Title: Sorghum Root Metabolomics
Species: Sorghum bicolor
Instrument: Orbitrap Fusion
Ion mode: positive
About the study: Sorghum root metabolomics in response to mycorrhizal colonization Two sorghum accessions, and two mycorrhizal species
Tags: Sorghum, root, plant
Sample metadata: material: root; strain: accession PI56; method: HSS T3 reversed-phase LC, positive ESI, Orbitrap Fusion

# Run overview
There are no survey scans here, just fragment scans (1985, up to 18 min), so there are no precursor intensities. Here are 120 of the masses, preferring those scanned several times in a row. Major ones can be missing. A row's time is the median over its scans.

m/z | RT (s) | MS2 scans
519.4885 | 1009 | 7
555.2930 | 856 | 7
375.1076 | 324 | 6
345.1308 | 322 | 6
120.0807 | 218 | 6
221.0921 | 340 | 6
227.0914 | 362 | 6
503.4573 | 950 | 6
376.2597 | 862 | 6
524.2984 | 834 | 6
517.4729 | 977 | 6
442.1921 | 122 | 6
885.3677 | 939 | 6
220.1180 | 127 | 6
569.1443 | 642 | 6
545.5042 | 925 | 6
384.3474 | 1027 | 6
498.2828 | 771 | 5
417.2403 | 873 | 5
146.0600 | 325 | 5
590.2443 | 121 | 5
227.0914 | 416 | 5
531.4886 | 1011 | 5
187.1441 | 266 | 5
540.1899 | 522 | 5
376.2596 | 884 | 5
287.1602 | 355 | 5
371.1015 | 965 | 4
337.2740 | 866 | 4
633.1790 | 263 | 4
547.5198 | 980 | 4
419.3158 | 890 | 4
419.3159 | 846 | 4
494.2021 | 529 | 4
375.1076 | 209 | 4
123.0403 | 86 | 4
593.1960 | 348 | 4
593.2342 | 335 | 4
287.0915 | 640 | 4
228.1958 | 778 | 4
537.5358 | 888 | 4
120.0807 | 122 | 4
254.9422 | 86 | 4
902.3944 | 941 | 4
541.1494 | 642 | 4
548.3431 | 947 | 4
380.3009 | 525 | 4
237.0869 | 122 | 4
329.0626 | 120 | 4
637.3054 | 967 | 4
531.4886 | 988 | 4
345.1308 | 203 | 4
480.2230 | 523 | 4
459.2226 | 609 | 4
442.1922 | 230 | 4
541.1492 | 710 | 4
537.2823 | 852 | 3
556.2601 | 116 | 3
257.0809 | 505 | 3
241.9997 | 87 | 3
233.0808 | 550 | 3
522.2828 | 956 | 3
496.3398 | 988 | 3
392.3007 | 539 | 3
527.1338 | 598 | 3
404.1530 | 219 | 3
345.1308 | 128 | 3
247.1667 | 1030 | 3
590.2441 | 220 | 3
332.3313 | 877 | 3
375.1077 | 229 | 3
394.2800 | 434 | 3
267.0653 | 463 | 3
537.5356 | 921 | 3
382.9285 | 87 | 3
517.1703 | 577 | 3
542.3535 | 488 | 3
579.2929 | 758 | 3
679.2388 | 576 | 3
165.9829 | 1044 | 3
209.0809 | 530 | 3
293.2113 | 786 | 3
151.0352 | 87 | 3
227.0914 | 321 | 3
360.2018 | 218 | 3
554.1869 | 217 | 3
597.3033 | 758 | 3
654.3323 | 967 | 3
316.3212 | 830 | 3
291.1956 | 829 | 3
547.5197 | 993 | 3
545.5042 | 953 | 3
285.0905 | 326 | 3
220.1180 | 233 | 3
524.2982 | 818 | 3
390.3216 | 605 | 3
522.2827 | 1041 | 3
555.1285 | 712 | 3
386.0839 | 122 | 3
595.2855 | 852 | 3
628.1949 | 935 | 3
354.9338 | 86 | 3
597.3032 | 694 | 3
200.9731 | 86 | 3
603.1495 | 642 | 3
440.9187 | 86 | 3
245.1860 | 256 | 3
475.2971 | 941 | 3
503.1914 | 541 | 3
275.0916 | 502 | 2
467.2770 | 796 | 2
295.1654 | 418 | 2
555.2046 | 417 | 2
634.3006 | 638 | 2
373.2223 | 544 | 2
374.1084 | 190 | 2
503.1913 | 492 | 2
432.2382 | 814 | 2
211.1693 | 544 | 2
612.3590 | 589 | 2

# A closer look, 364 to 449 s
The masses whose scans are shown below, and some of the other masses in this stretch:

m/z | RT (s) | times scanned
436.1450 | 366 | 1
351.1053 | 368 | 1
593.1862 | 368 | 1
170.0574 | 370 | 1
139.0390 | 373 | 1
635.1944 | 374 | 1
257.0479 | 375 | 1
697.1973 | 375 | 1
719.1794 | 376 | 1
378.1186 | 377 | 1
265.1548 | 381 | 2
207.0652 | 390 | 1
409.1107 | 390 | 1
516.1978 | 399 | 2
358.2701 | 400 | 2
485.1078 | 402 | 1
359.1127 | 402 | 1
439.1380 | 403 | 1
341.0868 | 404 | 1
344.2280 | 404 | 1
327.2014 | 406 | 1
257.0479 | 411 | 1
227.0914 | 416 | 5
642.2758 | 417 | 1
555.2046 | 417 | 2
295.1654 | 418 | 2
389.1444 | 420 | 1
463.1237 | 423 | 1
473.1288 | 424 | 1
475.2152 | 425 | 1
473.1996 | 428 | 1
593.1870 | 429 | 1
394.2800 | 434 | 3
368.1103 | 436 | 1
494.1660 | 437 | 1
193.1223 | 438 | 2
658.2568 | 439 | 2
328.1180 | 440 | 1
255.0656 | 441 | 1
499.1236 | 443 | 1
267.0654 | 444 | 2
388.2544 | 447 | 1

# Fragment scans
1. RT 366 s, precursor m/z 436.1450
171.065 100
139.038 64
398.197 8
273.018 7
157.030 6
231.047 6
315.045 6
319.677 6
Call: Likely formula C17H22O12 ([M+NH4]+, ion C17H26NO12+). This scan alone may not settle the call.
Possible structures for C17H22O12 [M+NH4]+ (probability):
- COc1cc(OC2OC(COC(=O)CC(=O)O)C(O)C(O)C2O)cc(OC)c1O (in silico): 14%
- COc1cc(O)cc(OC)c1OC1OC(COC(=O)CC(=O)O)C(O)C(O)C1O (in silico): 5%
- other: 81%
Assigned peaks:
- 139.038 C7H7O3+
- 171.065 C8H11O4+

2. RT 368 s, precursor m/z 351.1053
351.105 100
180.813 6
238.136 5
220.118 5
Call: Tentative composition C15H20NaO8+. This ion alone may not settle the call.

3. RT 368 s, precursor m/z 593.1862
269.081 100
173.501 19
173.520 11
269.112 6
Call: Tentative composition C28H33O14+.
Assigned peaks:
- 269.081 C16H13O4+

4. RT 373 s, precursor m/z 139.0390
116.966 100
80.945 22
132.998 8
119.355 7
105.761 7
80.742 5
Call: Tentative composition C7H7O3+. May be an in-source fragment. Much of the strong signal is not assigned to this ion.

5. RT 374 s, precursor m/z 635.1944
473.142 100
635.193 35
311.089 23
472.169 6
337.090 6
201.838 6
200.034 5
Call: Ion formula C28H36NaO15+; adduct and structure open.
Assigned peaks:
- 311.089 C16H16NaO5+
- 337.090 C16H17O8+
- 473.142 C24H25O10+
- 635.193 C28H36NaO15+ precursor

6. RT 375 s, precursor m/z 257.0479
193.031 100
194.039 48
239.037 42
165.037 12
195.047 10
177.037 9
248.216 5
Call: Likely formula C11H12O5S ([M+H]+, ion C11H13O5S+).
Assigned peaks:
- 165.037 C9H9OS+ (loss of C2H4O4)
- 177.037 C10H9OS+ (loss of CH4O4)
- 193.031 C10H9O2S+ (loss of CH2O2 + H2O)
- 194.039 C10H10O2S+•
- 195.047 C10H11O2S+ (loss of CH2O3)
- 239.037 C11H11O4S+ (loss of H2O)

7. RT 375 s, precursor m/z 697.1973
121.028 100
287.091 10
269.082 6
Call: Tentative composition C31H37O18+.
Assigned peaks:
- 121.028 C7H5O2+
- 287.091 C16H15O5+

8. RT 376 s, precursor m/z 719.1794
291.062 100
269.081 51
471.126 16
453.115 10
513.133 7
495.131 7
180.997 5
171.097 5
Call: Tentative composition C31H36NaO18+. This ion alone may not settle the call.
Assigned peaks:
- 180.997 C4H5O8+
- 269.081 C16H13O4+
- 291.062 C16H12NaO4+
- 453.115 C22H22NaO9+
- 495.131 C17H28NaO15+

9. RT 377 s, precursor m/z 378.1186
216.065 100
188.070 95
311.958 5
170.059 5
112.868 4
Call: Likely formula C18H19NO8 ([M+H]+, ion C18H20NO8+).
Assigned peaks:
- 170.059 C11H8NO+
- 188.070 C11H10NO2+ (loss of C7H10O6)
- 216.065 C12H10NO3+ (loss of C6H10O5)

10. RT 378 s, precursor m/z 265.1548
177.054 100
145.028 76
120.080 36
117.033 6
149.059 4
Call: [M+H]+ of C14H20N2O3: Feruloylputrescine, COc1cc(C=CC(=O)NCCCCN)ccc1O. Likely class: Cinnamic acids and derivatives.
Possible structures for C14H20N2O3 [M+H]+ (probability):
- Feruloylputrescine, COc1cc(C=CC(=O)NCCCCN)ccc1O: 93%
- other: 7%
Assigned peaks:
- 117.033 C8H5O+ (loss of C6H16N2O2)
- 120.080 C8H10N+ (loss of C6H11NO3)
- 145.028 C9H5O2+
- 149.059 C9H9O2+ (piece *C=Cc1ccc(O)c(OC)c1)
- 177.054 C10H9O3+ feruloyl acylium

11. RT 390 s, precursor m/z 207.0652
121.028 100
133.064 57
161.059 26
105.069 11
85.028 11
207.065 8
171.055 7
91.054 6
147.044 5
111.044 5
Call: Ion formula C11H11O4+; adduct and structure open.
Assigned peaks:
- 85.028 C4H5O2+ (loss of C7H6O2)
- 91.054 C7H7+ (loss of C4H4O4)
- 105.069 C8H9+ (loss of C3H2O4)
- 111.044 C6H7O2+ (loss of C5H4O2)
- 121.028 C7H5O2+ (loss of C4H6O2)
- 133.064 C9H9O+ (loss of C2H2O3)
- 147.044 C9H7O2+ (loss of C2H4O2)
- 161.059 C10H9O2+ (loss of CH2O2)
- 207.065 C11H11O4+ precursor

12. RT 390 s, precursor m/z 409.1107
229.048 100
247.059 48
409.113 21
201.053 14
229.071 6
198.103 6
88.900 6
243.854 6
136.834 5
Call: Formula: undetermined. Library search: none.

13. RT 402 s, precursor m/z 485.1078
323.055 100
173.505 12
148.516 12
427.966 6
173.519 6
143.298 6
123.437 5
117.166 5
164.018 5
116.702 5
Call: Tentative composition C24H21O11+.
Possible structures for C24H20O11 [M+H]+ (probability):
- O=c1ccc2ccc(O)c(-c3c(OC4OC(CO)C(O)C(O)C4O)ccc4ccc(=O)oc34)c2o1: 27%
- O=c1ccc2ccc(Oc3cc4oc(=O)ccc4cc3OC3OC(CO)C(O)C(O)C3O)cc2o1: 4%
- other: 69%
Assigned peaks:
- 323.055 C18H11O6+ (loss of C6H10O5)

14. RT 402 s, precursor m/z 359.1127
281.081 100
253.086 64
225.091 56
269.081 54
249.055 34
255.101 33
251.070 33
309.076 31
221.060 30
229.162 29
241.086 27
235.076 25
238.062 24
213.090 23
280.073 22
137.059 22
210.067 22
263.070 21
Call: Likely formula C19H18O7 ([M+H]+, ion C19H19O7+).
Assigned peaks:
- 137.059 C8H9O2+
- 210.067 C14H10O2+•
- 213.090 C14H13O2+ (loss of C5H6O5)
- 221.060 C15H9O2+ (loss of C4H10O5)
- 225.091 C15H13O2+ (loss of C4H6O5)
- 235.076 C16H11O2+ (loss of C3H8O5)
- 238.062 C15H10O3+•
- 241.086 C15H13O3+ (loss of C4H6O4)
- 249.055 C16H9O3+
- 251.070 C16H11O3+ (loss of C3H8O4)
- 253.086 C16H13O3+ (loss of C3H6O4)
- 255.101 C16H15O3+ (loss of C3H4O4)
- 263.070 C17H11O3+
- 269.081 C16H13O4+ (loss of C3H6O3)
- 280.073 C17H12O4+•
- 281.081 C17H13O4+ (loss of C2H6O3)
- 309.076 C18H13O5+

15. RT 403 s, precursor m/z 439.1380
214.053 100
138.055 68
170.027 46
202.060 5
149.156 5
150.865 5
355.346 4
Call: Small ions: 138.055 C7H8NO2+. Candidate ion formulas, none certain: C16H27N2O10S+ 0.31. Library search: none.

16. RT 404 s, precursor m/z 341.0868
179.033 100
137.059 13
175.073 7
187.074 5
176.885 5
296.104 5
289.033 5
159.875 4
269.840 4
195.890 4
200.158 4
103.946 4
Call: Likely formula C15H16O9 ([M+H]+, ion C15H17O9+). This scan alone may not settle the call.
Possible structures for C15H16O9 [M+H]+ (probability):
- Esculin, O=c1ccc2cc(OC3OC(CO)C(O)C(O)C3O)c(O)cc2o1: 30%
- other: 70%
Assigned peaks:
- 137.059 C8H9O2+
- 179.033 C9H7O4+ (loss of C6H10O5)
- 289.033 C14H9O7+

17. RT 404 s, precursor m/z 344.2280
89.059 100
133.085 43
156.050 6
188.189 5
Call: [M+NH4]+ of C14H30O8: heptaethylene glycol, OCCOCCOCCOCCOCCOCCOCCO. Likely class: Organooxygen compounds.
Possible structures for C14H30O8 [M+NH4]+ (probability):
- heptaethylene glycol, OCCOCCOCCOCCOCCOCCOCCO: 96%
- other: 4%
Assigned peaks:
- 89.059 C4H9O2+ (piece *CCOCCO)
- 133.085 C6H13O3+ (piece *CCOCCOCCO)
- 156.050 C3H10NO6+ (loss of C11H24O2)

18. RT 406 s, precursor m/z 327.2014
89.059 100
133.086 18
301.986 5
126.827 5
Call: Appears at about the same time as scan 17, and the two masses fit one molecule, C14H30O8, as [M+NH4]+ there and [M+H]+ here. [M+H]+ of C14H30O8: heptaethylene glycol, OCCOCCOCCOCCOCCOCCOCCO. Likely class: Organooxygen compounds.
Possible structures for C14H30O8 [M+H]+ (probability):
- heptaethylene glycol, OCCOCCOCCOCCOCCOCCOCCO: 97%
- other: 3%
Assigned peaks:
- 89.059 C4H9O2+ (piece *CCOCCO)
- 133.086 C6H13O3+ (piece *CCOCCOCCO)

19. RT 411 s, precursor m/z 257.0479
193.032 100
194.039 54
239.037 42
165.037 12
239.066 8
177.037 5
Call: Likely formula C11H12O5S ([M+H]+, ion C11H13O5S+).
Assigned peaks:
- 165.037 C9H9OS+ (loss of C2H4O4)
- 177.037 C10H9OS+ (loss of CH4O4)
- 193.032 C10H9O2S+ (loss of CH2O2 + H2O)
- 194.039 C10H10O2S+•
- 239.037 C11H11O4S+ (loss of H2O)

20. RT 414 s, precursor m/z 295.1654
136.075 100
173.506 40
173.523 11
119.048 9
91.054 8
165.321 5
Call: H-Tyr-Leu-OH, CC(C)CC(NC(=O)C(N)Cc1ccc(O)cc1)C(=O)O or a close isomer (C15H22N2O4, [M+H]+). Likely class: Carboxylic acids and derivatives.
Possible structures for C15H22N2O4 [M+H]+ (probability):
- H-Tyr-Leu-OH, CC(C)CC(NC(=O)C(N)Cc1ccc(O)cc1)C(=O)O: 33%
- H-Tyr-Ile-OH, CCC(C)C(NC(=O)C(N)Cc1ccc(O)cc1)C(=O)O: 9%
- other: 58%
Assigned peaks:
- 91.054 C7H7+
- 119.048 C8H7O+ (loss of C7H16N2O3)
- 136.075 C8H10NO+ (loss of C7H13NO3)

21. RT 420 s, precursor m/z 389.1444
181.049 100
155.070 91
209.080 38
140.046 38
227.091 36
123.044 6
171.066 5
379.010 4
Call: [M+H]+ of C17H24O10; a weak lead is COc1cc(C(=O)CCOC2OC(CO)C(O)C(O)C2O)cc(OC)c1O or something close to it.
Possible structures for C17H24O10 [M+H]+ (probability):
- COc1cc(C(=O)CCOC2OC(CO)C(O)C(O)C2O)cc(OC)c1O: 22%
- other: 78%
Assigned peaks:
- 123.044 C7H7O2+
- 140.046 C7H8O3+•
- 155.070 C8H11O3+
- 171.066 C8H11O4+
- 181.049 C9H9O4+
- 209.080 C11H13O4+ (loss of C6H12O6)
- 227.091 C11H15O5+ (loss of C6H10O5)

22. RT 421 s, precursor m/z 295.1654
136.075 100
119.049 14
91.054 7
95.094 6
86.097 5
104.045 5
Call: H-Tyr-Leu-OH, CC(C)CC(NC(=O)C(N)Cc1ccc(O)cc1)C(=O)O or a close isomer (C15H22N2O4, [M+H]+). Likely class: Carboxylic acids and derivatives.
Possible structures for C15H22N2O4 [M+H]+ (probability):
- H-Tyr-Leu-OH, CC(C)CC(NC(=O)C(N)Cc1ccc(O)cc1)C(=O)O: 32%
- H-Tyr-Ile-OH, CCC(C)C(NC(=O)C(N)Cc1ccc(O)cc1)C(=O)O: 9%
- other: 59%
Assigned peaks:
- 86.097 C5H12N+
- 91.054 C7H7+
- 119.049 C8H7O+ (loss of C7H16N2O3)
- 136.075 C8H10NO+ (loss of C7H13NO3)

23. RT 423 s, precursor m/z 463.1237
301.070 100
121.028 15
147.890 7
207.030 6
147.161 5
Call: Ion formula C22H23O11+; adduct and structure open. Likely class: Flavonoids.
Assigned peaks:
- 121.028 C7H5O2+
- 301.070 C16H13O6+ (loss of C6H10O5)

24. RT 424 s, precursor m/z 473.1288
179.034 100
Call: Ion formula C20H25O13+; adduct and structure open. Likely class: Coumarins and derivatives. This scan alone may not settle the call.
Assigned peaks:
- 179.034 C9H7O4+

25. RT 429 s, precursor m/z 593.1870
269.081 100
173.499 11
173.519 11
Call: Ion formula C28H33O14+; adduct and structure open.
Possible structures for C28H32O14 [M+H]+ (probability):
- COc1ccc(-c2coc3cc(OC4OC(CO)C(O)C(OC5OC(CO)C(O)C(O)C5O)C4O)ccc3c2=O)cc1: 8%
- COc1ccc(-c2coc3cc(OC4OC(COC5OC(CO)C(O)C(O)C5O)C(O)C(O)C4O)ccc3c2=O)cc1: 4%
- other: 88%
Assigned peaks:
- 269.081 C16H13O4+

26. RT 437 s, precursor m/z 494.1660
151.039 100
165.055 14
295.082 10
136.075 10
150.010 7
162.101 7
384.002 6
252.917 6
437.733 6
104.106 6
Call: Tentative composition C23H28NO11+.
Assigned peaks:
- 151.039 C8H7O3+
- 165.055 C9H9O3+

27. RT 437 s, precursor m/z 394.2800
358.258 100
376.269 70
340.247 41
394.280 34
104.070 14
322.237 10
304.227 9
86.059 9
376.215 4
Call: Likely formula C19H39NO7 ([M+H]+, ion C19H40NO7+).
Assigned peaks:
- 86.059 C4H8NO+
- 104.070 C4H10NO2+
- 304.227 C19H30NO2+
- 322.237 C19H32NO3+
- 340.247 C19H34NO4+ (loss of 3 H2O)
- 358.258 C19H36NO5+ (loss of 2 H2O)
- 376.269 C19H38NO6+ (loss of H2O)
- 394.280 C19H40NO7+ precursor

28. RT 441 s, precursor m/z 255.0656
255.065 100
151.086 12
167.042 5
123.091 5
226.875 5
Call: Tentative composition C15H11O4+. May be an in-source fragment.

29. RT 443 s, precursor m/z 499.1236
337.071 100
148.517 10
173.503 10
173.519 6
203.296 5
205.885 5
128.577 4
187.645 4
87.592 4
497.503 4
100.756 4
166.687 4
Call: Tentative composition C25H23O11+.
Assigned peaks:
- 337.071 C19H13O6+ (loss of C6H10O5)

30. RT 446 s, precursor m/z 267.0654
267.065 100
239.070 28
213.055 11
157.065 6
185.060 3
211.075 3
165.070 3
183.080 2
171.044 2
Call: Likely formula C16H10O4 ([M+H]+, ion C16H11O4+).
Assigned peaks:
- 165.070 C13H9+ (loss of C3H2O4)
- 171.044 C11H7O2+ (loss of C5H4O2)
- 183.080 C13H11O+ (loss of C3O3)
- 185.060 C12H9O2+ (loss of C4H2O2)
- 211.075 C14H11O2+ (loss of C2O2)
- 213.055 C13H9O3+ (loss of C3H2O)
- 239.070 C15H11O3+ (loss of CO)
- 267.065 C16H11O4+ precursor

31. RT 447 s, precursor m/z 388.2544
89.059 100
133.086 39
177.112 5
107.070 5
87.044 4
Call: [M+NH4]+ of C16H34O9: Octaethylene glycol, OCCOCCOCCOCCOCCOCCOCCOCCO. Likely class: Organooxygen compounds.
Possible structures for C16H34O9 [M+NH4]+ (probability):
- Octaethylene glycol, OCCOCCOCCOCCOCCOCCOCCOCCO: 91%
- other: 9%
Assigned peaks:
- 87.044 C4H7O2+
- 89.059 C4H9O2+ (piece *CCOCCO)
- 107.070 C4H11O3+ (piece *OCCOCCO)
- 133.086 C6H13O3+ (piece *CCOCCOCCO)
- 177.112 C8H17O4+ (piece *CCOCCOCCOCCO)

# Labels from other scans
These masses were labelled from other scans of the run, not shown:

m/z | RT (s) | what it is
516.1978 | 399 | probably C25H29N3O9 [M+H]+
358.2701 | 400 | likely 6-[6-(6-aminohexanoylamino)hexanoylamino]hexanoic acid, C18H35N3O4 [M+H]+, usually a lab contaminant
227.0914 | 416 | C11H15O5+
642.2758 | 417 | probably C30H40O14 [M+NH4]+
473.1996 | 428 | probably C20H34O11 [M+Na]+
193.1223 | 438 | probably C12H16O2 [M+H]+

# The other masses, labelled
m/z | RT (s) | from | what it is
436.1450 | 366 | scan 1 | probably C17H22O12 [M+NH4]+
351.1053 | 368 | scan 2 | tentatively C15H20NaO8+
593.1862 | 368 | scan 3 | tentatively C28H33O14+
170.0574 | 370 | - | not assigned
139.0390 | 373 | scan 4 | tentatively C7H7O3+ (the spectrum may be mixed)
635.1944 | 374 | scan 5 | C28H36NaO15+
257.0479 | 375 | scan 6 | probably C11H12O5S [M+H]+
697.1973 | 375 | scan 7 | tentatively C31H37O18+
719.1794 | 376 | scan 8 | tentatively C31H36NaO18+
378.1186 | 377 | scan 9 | probably C18H19NO8 [M+H]+
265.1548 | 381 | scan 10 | Feruloylputrescine, C14H20N2O3 [M+H]+
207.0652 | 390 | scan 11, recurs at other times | C11H11O4+ (perhaps background, or a peak's tail)
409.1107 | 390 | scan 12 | not assigned
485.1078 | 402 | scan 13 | tentatively C24H21O11+
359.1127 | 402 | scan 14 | probably C19H18O7 [M+H]+
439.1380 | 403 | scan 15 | not assigned
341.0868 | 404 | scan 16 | probably C15H16O9 [M+H]+
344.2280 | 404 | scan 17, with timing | probably [M+NH4]+ of the molecule that gives 327.2014 (heptaethylene glycol), usually a lab contaminant
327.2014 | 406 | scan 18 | heptaethylene glycol, C14H30O8 [M+H]+, usually a lab contaminant
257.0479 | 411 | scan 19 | probably C11H12O5S [M+H]+
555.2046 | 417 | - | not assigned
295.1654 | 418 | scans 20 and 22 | H-Tyr-Leu-OH or an isomer, C15H22N2O4 [M+H]+
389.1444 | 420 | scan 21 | tentatively COc1cc(C(=O)CCOC2OC(CO)C(O)C(O)C2O)cc(OC)c1O or an isomer, C17H24O10 [M+H]+
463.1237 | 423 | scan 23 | C22H23O11+
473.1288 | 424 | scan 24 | probably C20H25O13+
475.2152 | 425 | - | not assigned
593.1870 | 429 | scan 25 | C28H33O14+
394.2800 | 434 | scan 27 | probably C19H39NO7 [M+H]+
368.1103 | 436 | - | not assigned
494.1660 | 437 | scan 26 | tentatively C23H28NO11+
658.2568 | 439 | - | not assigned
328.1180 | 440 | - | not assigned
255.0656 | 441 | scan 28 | tentatively C15H11O4+
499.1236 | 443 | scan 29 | tentatively C25H23O11+
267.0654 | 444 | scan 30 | probably C16H10O4 [M+H]+
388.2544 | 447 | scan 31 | Octaethylene glycol, C16H34O9 [M+NH4]+, usually a lab contaminant

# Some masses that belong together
- At 406 s, 2 masses probably come from one molecule, heptaethylene glycol (C14H30O8), usually a lab contaminant: 327.2014 [M+H]+ and 344.2280 [M+NH4]+.